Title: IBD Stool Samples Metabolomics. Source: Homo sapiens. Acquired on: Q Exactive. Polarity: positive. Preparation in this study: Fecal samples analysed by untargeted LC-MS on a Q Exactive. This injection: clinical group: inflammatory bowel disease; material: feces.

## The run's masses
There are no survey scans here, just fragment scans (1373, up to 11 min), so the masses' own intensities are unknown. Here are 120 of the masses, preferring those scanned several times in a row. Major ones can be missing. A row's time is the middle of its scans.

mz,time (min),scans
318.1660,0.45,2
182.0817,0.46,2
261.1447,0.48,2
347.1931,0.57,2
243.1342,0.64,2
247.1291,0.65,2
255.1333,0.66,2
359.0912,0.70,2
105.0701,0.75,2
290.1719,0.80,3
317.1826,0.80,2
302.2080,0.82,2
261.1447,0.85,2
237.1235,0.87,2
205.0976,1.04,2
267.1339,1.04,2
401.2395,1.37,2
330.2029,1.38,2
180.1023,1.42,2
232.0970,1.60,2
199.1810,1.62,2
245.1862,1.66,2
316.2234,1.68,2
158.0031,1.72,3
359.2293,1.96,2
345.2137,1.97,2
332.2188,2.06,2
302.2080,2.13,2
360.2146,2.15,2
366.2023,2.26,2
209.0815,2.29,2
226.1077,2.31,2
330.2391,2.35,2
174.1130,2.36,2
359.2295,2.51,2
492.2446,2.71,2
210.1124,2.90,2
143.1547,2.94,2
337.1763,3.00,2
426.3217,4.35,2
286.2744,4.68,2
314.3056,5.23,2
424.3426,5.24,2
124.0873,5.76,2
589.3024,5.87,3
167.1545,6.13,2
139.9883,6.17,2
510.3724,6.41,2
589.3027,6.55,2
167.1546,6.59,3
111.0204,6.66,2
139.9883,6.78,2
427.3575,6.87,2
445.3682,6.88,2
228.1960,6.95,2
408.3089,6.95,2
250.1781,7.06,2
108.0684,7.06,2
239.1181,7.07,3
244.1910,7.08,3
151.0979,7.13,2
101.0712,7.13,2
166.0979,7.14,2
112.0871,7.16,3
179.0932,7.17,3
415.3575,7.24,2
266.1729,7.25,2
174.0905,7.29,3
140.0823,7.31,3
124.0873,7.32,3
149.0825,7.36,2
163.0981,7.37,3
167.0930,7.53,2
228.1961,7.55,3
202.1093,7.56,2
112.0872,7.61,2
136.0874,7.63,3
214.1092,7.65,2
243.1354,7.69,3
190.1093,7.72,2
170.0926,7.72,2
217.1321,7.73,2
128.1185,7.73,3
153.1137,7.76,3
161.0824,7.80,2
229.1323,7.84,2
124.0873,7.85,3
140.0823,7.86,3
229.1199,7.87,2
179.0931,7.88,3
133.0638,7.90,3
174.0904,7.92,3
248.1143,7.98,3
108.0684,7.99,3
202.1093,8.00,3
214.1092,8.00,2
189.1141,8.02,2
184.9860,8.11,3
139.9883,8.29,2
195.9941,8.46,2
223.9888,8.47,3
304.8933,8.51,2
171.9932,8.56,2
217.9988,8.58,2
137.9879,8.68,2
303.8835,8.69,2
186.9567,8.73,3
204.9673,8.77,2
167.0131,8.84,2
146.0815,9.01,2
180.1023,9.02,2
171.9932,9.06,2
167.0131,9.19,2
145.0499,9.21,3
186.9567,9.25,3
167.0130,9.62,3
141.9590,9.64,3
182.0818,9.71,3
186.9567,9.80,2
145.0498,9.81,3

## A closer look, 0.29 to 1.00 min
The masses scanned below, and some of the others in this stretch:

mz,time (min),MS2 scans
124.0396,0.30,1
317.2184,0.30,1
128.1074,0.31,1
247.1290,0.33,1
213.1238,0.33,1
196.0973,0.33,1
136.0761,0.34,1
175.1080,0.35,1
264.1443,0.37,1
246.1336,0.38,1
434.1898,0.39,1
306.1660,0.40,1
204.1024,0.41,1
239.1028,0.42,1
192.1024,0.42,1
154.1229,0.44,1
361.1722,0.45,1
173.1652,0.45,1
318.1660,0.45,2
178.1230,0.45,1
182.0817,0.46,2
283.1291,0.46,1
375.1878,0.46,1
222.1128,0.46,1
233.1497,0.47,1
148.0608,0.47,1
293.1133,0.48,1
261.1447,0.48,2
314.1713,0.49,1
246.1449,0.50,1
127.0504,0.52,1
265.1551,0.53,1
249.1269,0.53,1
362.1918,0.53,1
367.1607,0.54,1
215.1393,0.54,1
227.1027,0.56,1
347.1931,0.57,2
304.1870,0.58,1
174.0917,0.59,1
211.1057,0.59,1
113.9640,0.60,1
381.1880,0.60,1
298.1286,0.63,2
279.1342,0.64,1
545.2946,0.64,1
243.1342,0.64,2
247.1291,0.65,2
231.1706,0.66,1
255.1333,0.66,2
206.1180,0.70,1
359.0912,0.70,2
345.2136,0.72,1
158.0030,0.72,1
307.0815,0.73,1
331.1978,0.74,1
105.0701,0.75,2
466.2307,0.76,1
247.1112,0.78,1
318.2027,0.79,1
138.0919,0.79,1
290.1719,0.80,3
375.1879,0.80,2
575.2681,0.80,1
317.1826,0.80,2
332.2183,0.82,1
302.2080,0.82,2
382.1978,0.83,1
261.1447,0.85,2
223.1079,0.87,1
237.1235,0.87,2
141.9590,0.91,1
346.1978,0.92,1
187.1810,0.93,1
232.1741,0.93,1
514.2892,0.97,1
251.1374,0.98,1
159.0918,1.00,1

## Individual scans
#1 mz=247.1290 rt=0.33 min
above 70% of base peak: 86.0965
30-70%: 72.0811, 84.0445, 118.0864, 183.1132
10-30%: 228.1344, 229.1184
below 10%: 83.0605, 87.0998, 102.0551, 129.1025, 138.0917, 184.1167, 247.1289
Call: Ion C10H19N2O5+, likely [M+H]+ of C10H18N2O5; structure open. Estimated probability 0.98.
Peaks: 72.0811: C4H10N+; 83.0605: C4H7N2+; 84.0445: C4H6NO+; 86.0965: C5H12N+; 102.0551: C4H8NO2+; 118.0864: C5H12NO2+; 129.1025: C6H13N2O+; 138.0917: C8H12NO+; 183.1132: C9H15N2O2+ (loss of CH2O2 + H2O); 229.1184: C10H17N2O4+ (loss of H2O); 247.1289: C10H19N2O5+ precursor
Ranked candidates for C10H18N2O5 [M+H]+: Ile-Asp, CCC(C)C(N)C(=O)NC(CC(=O)O)C(=O)O: 0.13; Leu-Asp, CC(C)CC(N)C(=O)NC(CC(=O)O)C(=O)O: 0.11; Asp-Ile, CCC(C)C(NC(=O)C(N)CC(=O)O)C(=O)O: 0.07; none of these: 0.69

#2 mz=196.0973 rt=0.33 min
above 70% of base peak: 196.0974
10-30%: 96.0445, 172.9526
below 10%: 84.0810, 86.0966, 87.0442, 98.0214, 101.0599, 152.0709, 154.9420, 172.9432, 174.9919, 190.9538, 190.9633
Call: Ion C10H14NO3+, likely [M+H]+ of C10H13NO3; structure open. Estimated probability 0.79.
Peaks: 84.0810: C5H10N+; 87.0442: C4H7O2+; 96.0445: C5H6NO+; 101.0599: C5H9O2+ (loss of C5H5NO); 152.0709: C8H10NO2+ (loss of C2H4O); 196.0974: C10H14NO3+ precursor

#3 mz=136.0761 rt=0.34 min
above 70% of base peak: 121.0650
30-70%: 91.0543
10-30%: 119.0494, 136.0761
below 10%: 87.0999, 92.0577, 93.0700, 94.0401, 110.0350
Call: Ion formula C8H10NO+; adduct and structure open. May be an in-source fragment.

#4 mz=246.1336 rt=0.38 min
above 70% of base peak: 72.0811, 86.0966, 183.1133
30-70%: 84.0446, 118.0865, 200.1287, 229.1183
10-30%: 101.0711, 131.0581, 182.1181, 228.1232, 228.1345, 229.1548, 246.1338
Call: Ion formula C11H20NO5+; adduct and structure open. Estimated probability 0.95. Likely class: Carboxylic acids and derivatives.
Peaks: 72.0811: C4H10N+; 84.0446: C4H6NO+; 86.0966: C5H12N+; 118.0865: C5H12NO2+; 182.1181: C10H16NO2+ (loss of CH2O2 + H2O); 200.1287: C10H18NO3+ (loss of CH2O2); 228.1232: C11H18NO4+ (loss of H2O); 246.1338: C11H20NO5+ precursor

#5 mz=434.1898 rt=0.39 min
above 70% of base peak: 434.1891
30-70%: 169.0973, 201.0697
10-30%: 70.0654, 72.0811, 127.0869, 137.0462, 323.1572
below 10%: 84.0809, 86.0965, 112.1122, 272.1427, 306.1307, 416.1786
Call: Ion C17H32N5O4S2+, likely [M+H]+ of C17H31N5O4S2; structure open. Estimated probability 0.86.
Peaks: 70.0654: C4H8N+; 72.0811: C4H10N+; 84.0809: C5H10N+; 86.0965: C5H12N+; 112.1122: C7H14N+; 127.0869: C6H11N2O+; 169.0973: C8H13N2O2+; 272.1427: C12H22N3O2S+; 306.1307: C12H24N3O2S2+; 323.1572: C12H27N4O2S2+; 416.1786: C17H30N5O3S2+ (loss of H2O); 434.1891: C17H32N5O4S2+ precursor

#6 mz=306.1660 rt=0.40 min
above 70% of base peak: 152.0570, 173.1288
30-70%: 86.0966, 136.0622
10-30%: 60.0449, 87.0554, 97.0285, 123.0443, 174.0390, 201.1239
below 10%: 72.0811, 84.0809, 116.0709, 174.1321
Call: Ion C12H24N3O6+, likely [M+H]+ of C12H23N3O6; structure open. Estimated probability 0.96.
Peaks: 60.0449: C2H6NO+; 72.0811: C4H10N+; 84.0809: C5H10N+; 86.0966: C5H12N+; 87.0554: C3H7N2O+; 97.0285: C5H5O2+; 116.0709: C5H10NO2+; 123.0443: C7H7O2+; 173.1288: C8H17N2O2+; 201.1239: C9H17N2O3+

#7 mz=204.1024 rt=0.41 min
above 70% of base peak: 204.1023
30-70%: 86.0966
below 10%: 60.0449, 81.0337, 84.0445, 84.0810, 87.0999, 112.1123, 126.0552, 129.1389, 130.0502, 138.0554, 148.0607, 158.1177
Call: Ion formula probably C12H14NO2+.

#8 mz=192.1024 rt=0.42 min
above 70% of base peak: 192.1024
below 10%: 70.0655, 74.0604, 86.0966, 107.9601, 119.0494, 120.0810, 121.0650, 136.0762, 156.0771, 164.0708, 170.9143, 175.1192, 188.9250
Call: Ion formula probably C11H14NO2+. May be an in-source fragment. Estimated probability 0.84.
Peaks: 70.0655: C4H8N+; 74.0604: C3H8NO+; 119.0494: C8H7O+ (loss of C3H7NO); 120.0810: C8H10N+ (loss of C3H4O2); 121.0650: C8H9O+ (loss of C3H5NO); 136.0762: C8H10NO+ (loss of C3H4O); 164.0708: C9H10NO2+ (loss of C2H4); 192.1024: C11H14NO2+ precursor

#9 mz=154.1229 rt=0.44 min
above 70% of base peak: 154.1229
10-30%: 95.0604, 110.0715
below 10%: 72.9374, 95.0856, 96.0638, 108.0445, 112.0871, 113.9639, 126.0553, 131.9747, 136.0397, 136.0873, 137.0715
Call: Ion formula probably C9H16NO+.

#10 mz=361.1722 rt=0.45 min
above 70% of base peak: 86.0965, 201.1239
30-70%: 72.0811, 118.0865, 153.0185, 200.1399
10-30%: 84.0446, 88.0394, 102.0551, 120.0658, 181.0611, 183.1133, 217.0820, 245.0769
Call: Ion C14H25N4O7+, likely [M+H]+ of C14H24N4O7; structure open. Estimated probability 0.94.
Peaks: 72.0811: C4H10N+; 84.0446: C4H6NO+; 86.0965: C5H12N+; 88.0394: C3H6NO2+; 102.0551: C4H8NO2+; 118.0865: C5H12NO2+; 120.0658: C4H10NO3+; 153.0185: C7H5O4+; 181.0611: C8H9N2O3+; 183.1133: C9H15N2O2+; 200.1399: C9H18N3O2+; 201.1239: C9H17N2O3+; 217.0820: C8H13N2O5+; 245.0769: C9H13N2O6+
Ranked candidates for C14H24N4O7 [M+H]+: Glu-Val-Asn, CC(C)C(NC(=O)C(N)CCC(=O)O)C(=O)NC(CC(N)=O)C(=O)O: 0.09; Glu-Asn-Val, CC(C)C(NC(=O)C(CC(N)=O)NC(=O)C(N)CCC(=O)O)C(=O)O: 0.03; none of these: 0.88

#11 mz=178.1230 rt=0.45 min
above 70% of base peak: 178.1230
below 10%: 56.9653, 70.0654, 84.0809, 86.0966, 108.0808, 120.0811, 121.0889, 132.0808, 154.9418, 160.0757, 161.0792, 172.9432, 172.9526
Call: Ion formula probably C11H16NO+.

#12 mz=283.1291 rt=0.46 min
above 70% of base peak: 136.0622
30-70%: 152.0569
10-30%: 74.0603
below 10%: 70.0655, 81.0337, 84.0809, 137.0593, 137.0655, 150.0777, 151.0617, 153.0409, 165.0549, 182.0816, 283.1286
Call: Ion formula C13H19N2O5+; adduct and structure open.

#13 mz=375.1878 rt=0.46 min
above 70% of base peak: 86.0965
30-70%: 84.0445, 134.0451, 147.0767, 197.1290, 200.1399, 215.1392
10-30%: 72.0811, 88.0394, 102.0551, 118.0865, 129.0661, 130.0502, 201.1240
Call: [M+H]+ of C15H26N4O7; a weak lead is Leu-Asp-Gln, CC(C)CC(N)C(=O)NC(CC(=O)O)C(=O)NC(CCC(N)=O)C(=O)O or something close to it. Estimated probability 0.52.
Peaks: 72.0811: C4H10N+; 84.0445: C4H6NO+; 86.0965: C5H12N+; 88.0394: C3H6NO2+; 102.0551: C4H8NO2+; 118.0865: C5H12NO2+; 129.0661: C5H9N2O2+; 130.0502: C5H8NO3+; 134.0451: C4H8NO4+; 147.0767: C5H11N2O3+; 197.1290: C10H17N2O2+; 200.1399: C9H18N3O2+; 201.1240: C9H17N2O3+; 215.1392: C10H19N2O3+

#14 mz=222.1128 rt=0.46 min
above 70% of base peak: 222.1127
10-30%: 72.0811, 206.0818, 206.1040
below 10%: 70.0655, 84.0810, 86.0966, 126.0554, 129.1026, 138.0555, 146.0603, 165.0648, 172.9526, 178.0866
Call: Ion C12H16NO3+, likely [M+H]+ of C12H15NO3; structure open. Estimated probability 0.77.
Peaks: 70.0655: C4H8N+; 72.0811: C4H10N+; 84.0810: C5H10N+; 86.0966: C5H12N+; 126.0554: C6H8NO2+ (loss of C6H8O); 138.0555: C7H8NO2+ (loss of C5H8O); 146.0603: C9H8NO+ (loss of C3H8O2); 178.0866: C10H12NO2+ (loss of C2H4O); 206.0818: C11H12NO3+ (loss of CH4); 222.1127: C12H16NO3+ precursor

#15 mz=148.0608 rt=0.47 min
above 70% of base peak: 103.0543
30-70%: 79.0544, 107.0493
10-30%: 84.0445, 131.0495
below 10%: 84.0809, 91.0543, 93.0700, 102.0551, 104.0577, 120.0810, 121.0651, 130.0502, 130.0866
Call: Ion formula C5H10NO4+; adduct and structure open. Some main peaks are unassigned, so the spectrum may be mixed.

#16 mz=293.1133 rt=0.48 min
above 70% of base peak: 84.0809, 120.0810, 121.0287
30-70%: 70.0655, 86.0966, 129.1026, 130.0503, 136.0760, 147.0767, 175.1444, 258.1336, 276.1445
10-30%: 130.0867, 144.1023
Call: Ion formula probably C14H17N2O5+. Estimated probability 0.80.
Peaks: 70.0655: C4H8N+; 84.0809: C5H10N+; 86.0966: C5H12N+; 120.0810: C8H10N+; 121.0287: C7H5O2+; 129.1026: C6H13N2O+; 130.0503: C5H8NO3+; 130.0867: C6H12NO2+; 136.0760: C8H10NO+; 147.0767: C5H11N2O3+

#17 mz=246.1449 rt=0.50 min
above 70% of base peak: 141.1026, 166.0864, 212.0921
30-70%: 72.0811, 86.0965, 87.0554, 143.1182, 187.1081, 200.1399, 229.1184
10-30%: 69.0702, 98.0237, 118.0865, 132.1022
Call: Ion C10H20N3O4+, likely [M+H]+ of C10H19N3O4; structure open. Estimated probability 0.97.
Peaks: 69.0702: C5H9+; 72.0811: C4H10N+; 86.0965: C5H12N+; 87.0554: C3H7N2O+; 98.0237: C4H4NO2+; 118.0865: C5H12NO2+; 132.1022: C6H14NO2+; 141.1026: C7H13N2O+; 143.1182: C7H15N2O+; 166.0864: C9H12NO2+; 187.1081: C8H15N2O3+ (loss of C2H5NO); 200.1399: C9H18N3O2+ (loss of CH2O2); 229.1184: C10H17N2O4+ (loss of NH3)
Ranked candidates for C10H19N3O4 [M+H]+: Asparaginyl-Isoleucine, CCC(C)C(NC(=O)C(N)CC(N)=O)C(=O)O: 0.18; Asn-Leu, CC(C)CC(NC(=O)C(N)CC(N)=O)C(=O)O: 0.04; none of these: 0.78

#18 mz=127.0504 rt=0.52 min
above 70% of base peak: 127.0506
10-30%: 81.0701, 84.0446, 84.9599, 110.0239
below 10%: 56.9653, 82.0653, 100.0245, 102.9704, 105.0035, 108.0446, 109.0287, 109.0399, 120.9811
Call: Ion formula C5H7N2O2+; adduct and structure open. This scan alone may not settle the call.

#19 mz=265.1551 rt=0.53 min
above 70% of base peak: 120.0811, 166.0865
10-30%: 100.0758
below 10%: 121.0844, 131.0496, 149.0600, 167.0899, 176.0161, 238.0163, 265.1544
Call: [M+H]+ of C14H20N2O3; a weak lead is 2-(5-aminopentanoylamino)-3-phenylpropanoic acid, NCCCCC(=O)NC(Cc1ccccc1)C(=O)O or something close to it. Estimated probability 0.52. Likely class: Carboxylic acids and derivatives.
Peaks: 100.0758: C5H10NO+; 120.0811: C8H10N+; 166.0865: C9H12NO2+ (loss of C5H9NO); 265.1544: C14H21N2O3+ precursor
Ranked candidates for C14H20N2O3 [M+H]+: 2-(5-aminopentanoylamino)-3-phenylpropanoic acid, NCCCCC(=O)NC(Cc1ccccc1)C(=O)O: 0.24; 2-(4-aminopentanoylamino)-3-phenylpropanoic acid, CC(N)CCC(=O)NC(Cc1ccccc1)C(=O)O: 0.11; 2-[(4-amino-2-methylbutanoyl)amino]-3-phenylpropanoic acid, CC(CCN)C(=O)NC(Cc1ccccc1)C(=O)O: 0.04; none of these: 0.61

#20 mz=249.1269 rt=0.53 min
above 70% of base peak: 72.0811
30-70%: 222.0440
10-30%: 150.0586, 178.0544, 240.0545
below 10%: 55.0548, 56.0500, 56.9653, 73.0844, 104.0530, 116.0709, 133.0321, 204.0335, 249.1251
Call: Likely CSCCC(NC(=O)C(N)C(C)C)C(=O)O or a close isomer (C10H20N2O3S, [M+H]+). Estimated probability 0.72.
Peaks: 55.0548: C4H7+; 72.0811: C4H10N+; 104.0530: C4H10NS+; 116.0709: C5H10NO2+; 133.0321: C5H9O2S+; 150.0586: C5H12NO2S+ (loss of C5H9NO); 178.0544: C6H12NO3S+ (loss of C4H9N); 249.1251: C10H21N2O3S+ precursor

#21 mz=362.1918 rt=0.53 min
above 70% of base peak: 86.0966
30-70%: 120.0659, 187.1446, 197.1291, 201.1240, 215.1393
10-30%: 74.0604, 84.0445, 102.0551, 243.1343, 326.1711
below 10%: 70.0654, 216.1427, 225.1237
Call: Ion C15H28N3O7+, likely [M+H]+ of C15H27N3O7; structure open. Estimated probability 0.98.
Peaks: 70.0654: C4H8N+; 74.0604: C3H8NO+; 84.0445: C4H6NO+; 86.0966: C5H12N+; 102.0551: C4H8NO2+; 120.0659: C4H10NO3+; 187.1446: C9H19N2O2+; 197.1291: C10H17N2O2+; 201.1240: C9H17N2O3+; 215.1393: C10H19N2O3+; 225.1237: C11H17N2O3+; 243.1343: C11H19N2O4+; 326.1711: C15H24N3O5+ (loss of 2 H2O)
Ranked candidates for C15H27N3O7 [M+H]+: Leu-Glu-Thr, CC(C)CC(N)C(=O)NC(CCC(=O)O)C(=O)NC(C(=O)O)C(C)O: 0.09; Ile-Glu-Thr, CCC(C)C(N)C(=O)NC(CCC(=O)O)C(=O)NC(C(=O)O)C(C)O: 0.05; Leu-Thr-Glu, CC(C)CC(N)C(=O)NC(C(=O)NC(CCC(=O)O)C(=O)O)C(C)O: 0.04; none of these: 0.82

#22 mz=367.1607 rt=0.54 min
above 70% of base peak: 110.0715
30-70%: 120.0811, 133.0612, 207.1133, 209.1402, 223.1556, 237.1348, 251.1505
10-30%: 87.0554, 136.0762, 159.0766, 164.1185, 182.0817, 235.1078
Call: [M+H]+ of C16H22N4O6; a weak lead is Ser-Phe-Asn, NC(=O)CC(NC(=O)C(Cc1ccccc1)NC(=O)C(N)CO)C(=O)O or something close to it. Estimated probability 0.52.
Peaks: 87.0554: C3H7N2O+; 110.0715: C5H8N3+; 120.0811: C8H10N+; 133.0612: C4H9N2O3+; 136.0762: C8H10NO+; 159.0766: C6H11N2O3+; 164.1185: C9H14N3+; 182.0817: C9H12NO3+; 207.1133: C11H15N2O2+; 209.1402: C10H17N4O+; 223.1556: C11H19N4O+; 235.1078: C12H15N2O3+; 237.1348: C11H17N4O2+; 251.1505: C12H19N4O2+

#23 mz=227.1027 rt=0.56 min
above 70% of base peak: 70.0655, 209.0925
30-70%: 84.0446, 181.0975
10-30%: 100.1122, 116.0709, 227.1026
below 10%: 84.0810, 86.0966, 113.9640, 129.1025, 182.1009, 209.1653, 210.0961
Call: [M+H]+ of C10H14N2O4; a weak lead is Cyclo(Pro-Glu), O=C(O)CCC1NC(=O)C2CCCN2C1=O or something close to it. Estimated probability 0.61.
Peaks: 70.0655: C4H8N+; 84.0446: C4H6NO+; 84.0810: C5H10N+; 86.0966: C5H12N+; 116.0709: C5H10NO2+; 181.0975: C9H13N2O2+ (loss of CH2O2); 209.0925: C10H13N2O3+ (loss of H2O); 227.1026: C10H15N2O4+ precursor

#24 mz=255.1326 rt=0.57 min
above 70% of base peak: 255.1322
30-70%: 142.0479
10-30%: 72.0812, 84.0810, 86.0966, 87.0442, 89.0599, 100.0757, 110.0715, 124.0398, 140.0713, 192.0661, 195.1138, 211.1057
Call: Ion C10H20N2NaO4+, likely [M+Na]+ of C10H20N2O4; structure open. This scan alone may not settle the call. Estimated probability 0.86.
Peaks: 72.0812: C4H10N+; 84.0810: C5H10N+; 86.0966: C5H12N+; 87.0442: C4H7O2+; 89.0599: C4H9O2+; 100.0757: C5H10NO+; 124.0398: C6H6NO2+; 140.0713: C7H10NO2+; 142.0479: C4H9NNaO3+; 195.1138: C10H15N2O2+; 211.1057: C8H16N2NaO3+ (loss of C2H4O); 255.1322: C10H20N2NaO4+ precursor

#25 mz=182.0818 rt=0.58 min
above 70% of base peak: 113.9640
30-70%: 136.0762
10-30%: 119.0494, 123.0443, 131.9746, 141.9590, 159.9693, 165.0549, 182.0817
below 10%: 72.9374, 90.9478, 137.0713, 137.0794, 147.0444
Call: Ion formula C9H12NO3+; adduct and structure open. Some main peaks are unassigned, so the spectrum may be mixed.

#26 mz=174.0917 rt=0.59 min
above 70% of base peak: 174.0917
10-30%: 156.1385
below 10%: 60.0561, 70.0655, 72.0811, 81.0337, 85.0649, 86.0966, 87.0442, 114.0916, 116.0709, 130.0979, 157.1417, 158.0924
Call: Ion formula probably C11H12NO+. This scan alone may not settle the call.

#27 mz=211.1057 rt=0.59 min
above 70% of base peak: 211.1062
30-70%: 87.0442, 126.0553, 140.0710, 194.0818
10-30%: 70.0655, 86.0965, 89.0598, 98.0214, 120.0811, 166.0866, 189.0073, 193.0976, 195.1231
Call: Ion C8H16N2NaO3+, likely [M+Na]+ of C8H16N2O3; structure open. This scan alone may not settle the call. Estimated probability 0.87.
Peaks: 70.0655: C4H8N+; 86.0965: C5H12N+; 87.0442: C4H7O2+; 89.0598: C4H9O2+; 98.0214: C2H5NNaO2+; 120.0811: C8H10N+; 126.0553: C6H8NO2+; 140.0710: C7H10NO2+; 211.1062: C8H16N2NaO3+ precursor

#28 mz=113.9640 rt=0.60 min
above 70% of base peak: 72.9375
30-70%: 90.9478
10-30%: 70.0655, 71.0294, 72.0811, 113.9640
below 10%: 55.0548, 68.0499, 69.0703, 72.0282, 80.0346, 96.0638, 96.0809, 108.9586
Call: Likely iron adduct ion: FeC2H4NO+. Estimated probability 0.97.

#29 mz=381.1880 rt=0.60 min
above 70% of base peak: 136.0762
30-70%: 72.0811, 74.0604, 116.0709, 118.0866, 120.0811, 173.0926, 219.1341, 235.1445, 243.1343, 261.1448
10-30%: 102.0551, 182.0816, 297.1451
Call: Ion C15H29N2O9+, likely [M+H]+ of C15H28N2O9; structure open. This scan alone may not settle the call. Estimated probability 0.79.
Peaks: 72.0811: C4H10N+; 74.0604: C3H8NO+; 102.0551: C4H8NO2+; 116.0709: C5H10NO2+; 118.0866: C5H12NO2+; 120.0811: C8H10N+; 136.0762: C8H10NO+; 173.0926: C7H13N2O3+; 182.0816: C9H12NO3+; 219.1341: C9H19N2O4+; 235.1445: C13H19N2O2+; 243.1343: C11H19N2O4+; 261.1448: C11H21N2O5+; 297.1451: C14H21N2O5+

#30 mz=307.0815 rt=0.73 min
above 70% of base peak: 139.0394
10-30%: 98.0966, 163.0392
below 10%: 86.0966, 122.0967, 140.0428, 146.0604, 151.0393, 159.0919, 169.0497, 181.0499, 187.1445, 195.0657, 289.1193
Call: Likely Epigallocatechin, Oc1cc(O)c2c(c1)OC(c1cc(O)c(O)c(O)c1)C(O)C2 or a close isomer (C15H14O7, [M+H]+). Estimated probability 0.83. Likely class: Flavonoids.
Peaks: 139.0394: C7H7O3+; 151.0393: C8H7O3+; 163.0392: C9H7O3+; 181.0499: C9H9O4+
Ranked candidates for C15H14O7 [M+H]+: Epigallocatechin, Oc1cc(O)c2c(c1)OC(c1cc(O)c(O)c(O)c1)C(O)C2: 0.43; none of these: 0.57

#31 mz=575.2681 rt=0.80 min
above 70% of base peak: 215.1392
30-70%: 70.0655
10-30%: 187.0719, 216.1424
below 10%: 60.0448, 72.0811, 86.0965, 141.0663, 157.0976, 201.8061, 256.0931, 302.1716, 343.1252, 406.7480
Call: Small ions: 141.0663 C6H9N2O2+, 86.0965 C5H12N+, 72.0811 C4H10N+, 70.0655 C4H8N+. Commonly read as 70.0655 (proline immonium), though other structures fit.

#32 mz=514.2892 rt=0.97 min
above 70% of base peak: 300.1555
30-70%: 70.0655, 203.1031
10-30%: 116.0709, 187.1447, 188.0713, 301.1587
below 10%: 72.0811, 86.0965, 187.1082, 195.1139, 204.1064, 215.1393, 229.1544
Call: Small ions: 116.0709 C5H10NO2+, 86.0965 C5H12N+, 72.0811 C4H10N+, 70.0655 C4H8N+. Commonly read as 70.0655 (proline immonium), though other structures fit.

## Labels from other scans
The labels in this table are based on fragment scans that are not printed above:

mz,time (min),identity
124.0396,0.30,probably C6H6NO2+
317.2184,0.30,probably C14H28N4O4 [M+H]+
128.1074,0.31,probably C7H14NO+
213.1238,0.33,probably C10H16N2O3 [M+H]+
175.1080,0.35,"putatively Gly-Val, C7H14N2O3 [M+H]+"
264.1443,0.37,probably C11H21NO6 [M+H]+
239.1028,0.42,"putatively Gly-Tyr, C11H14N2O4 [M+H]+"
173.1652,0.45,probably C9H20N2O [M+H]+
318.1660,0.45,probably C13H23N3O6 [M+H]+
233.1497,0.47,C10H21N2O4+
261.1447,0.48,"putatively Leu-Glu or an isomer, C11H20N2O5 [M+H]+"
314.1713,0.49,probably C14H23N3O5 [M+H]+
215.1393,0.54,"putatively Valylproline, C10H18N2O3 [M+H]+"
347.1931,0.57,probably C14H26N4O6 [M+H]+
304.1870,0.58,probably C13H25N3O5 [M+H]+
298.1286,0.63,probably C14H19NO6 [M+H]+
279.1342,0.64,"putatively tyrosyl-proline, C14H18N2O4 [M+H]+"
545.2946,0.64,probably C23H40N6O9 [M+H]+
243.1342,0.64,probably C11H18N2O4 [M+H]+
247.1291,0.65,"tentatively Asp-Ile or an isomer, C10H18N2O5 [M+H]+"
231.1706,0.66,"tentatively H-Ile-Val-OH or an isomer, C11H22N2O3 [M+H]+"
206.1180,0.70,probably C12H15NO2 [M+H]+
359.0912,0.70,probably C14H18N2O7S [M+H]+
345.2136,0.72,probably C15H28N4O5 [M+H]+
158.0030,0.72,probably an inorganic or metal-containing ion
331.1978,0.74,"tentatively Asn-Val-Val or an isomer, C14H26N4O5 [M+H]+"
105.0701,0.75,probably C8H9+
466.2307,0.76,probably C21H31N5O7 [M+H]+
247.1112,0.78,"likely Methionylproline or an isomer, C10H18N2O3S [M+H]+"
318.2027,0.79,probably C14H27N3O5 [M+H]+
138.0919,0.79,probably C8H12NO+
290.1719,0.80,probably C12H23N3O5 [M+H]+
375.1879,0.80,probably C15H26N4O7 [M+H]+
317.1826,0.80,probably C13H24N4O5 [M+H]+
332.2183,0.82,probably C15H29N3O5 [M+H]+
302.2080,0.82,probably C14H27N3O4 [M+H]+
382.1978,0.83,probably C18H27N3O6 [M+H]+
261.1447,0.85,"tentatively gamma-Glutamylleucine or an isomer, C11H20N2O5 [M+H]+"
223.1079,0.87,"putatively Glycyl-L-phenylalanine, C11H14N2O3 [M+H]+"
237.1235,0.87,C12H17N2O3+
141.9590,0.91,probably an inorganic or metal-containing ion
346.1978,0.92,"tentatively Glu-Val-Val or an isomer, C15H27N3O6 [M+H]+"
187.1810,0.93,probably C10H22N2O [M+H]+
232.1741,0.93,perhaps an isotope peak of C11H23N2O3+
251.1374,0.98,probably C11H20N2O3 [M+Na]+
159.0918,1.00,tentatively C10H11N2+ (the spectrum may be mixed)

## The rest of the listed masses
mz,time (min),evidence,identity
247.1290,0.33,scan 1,probably C10H18N2O5 [M+H]+
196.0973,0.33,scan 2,probably C10H13NO3 [M+H]+
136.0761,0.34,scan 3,probably C8H10NO+
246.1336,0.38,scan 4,C11H20NO5+
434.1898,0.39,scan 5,probably C17H31N5O4S2 [M+H]+
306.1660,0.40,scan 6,probably C12H23N3O6 [M+H]+
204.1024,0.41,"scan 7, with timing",probably [M+H-H2O]+ of the molecule that gives 222.1128 (C12H15NO3)
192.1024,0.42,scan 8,tentatively C11H14NO2+
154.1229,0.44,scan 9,tentatively C9H16NO+
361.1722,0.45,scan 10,probably C14H24N4O7 [M+H]+
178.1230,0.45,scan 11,tentatively C11H16NO+
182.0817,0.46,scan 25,probably C9H12NO3+ (the spectrum may be mixed)
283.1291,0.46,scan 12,probably C13H19N2O5+
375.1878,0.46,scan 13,"tentatively Leu-Asp-Gln or an isomer, C15H26N4O7 [M+H]+"
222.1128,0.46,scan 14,probably C12H15NO3 [M+H]+
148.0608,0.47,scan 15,probably C5H10NO4+ (the spectrum may be mixed)
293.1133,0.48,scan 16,tentatively C14H17N2O5+
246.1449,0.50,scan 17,probably C10H19N3O4 [M+H]+
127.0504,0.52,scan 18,probably C5H7N2O2+
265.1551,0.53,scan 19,"tentatively 2-(5-aminopentanoylamino)-3-phenylpropanoic acid or an isomer, C14H20N2O3 [M+H]+"
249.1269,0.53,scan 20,"likely CSCCC(NC(=O)C(N)C(C)C)C(=O)O or an isomer, C10H20N2O3S [M+H]+"
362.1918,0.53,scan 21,probably C15H27N3O7 [M+H]+
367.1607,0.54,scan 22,"tentatively Ser-Phe-Asn or an isomer, C16H22N4O6 [M+H]+"
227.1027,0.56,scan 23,"tentatively Cyclo(Pro-Glu) or an isomer, C10H14N2O4 [M+H]+"
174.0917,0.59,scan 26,tentatively C11H12NO+
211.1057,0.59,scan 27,probably C8H16N2O3 [M+Na]+
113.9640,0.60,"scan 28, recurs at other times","probably an iron adduct ion (perhaps background, or a peak's tail)"
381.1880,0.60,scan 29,probably C15H28N2O9 [M+H]+
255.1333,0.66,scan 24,probably C10H20N2O4 [M+Na]+
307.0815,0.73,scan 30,"likely Epigallocatechin or an isomer, C15H14O7 [M+H]+"
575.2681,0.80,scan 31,not assigned
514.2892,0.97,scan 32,not assigned

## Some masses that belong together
- At 0.46 min, 2 masses probably come from one molecule, C12H15NO3: 222.1128 [M+H]+ and 204.1024 [M+H-H2O]+.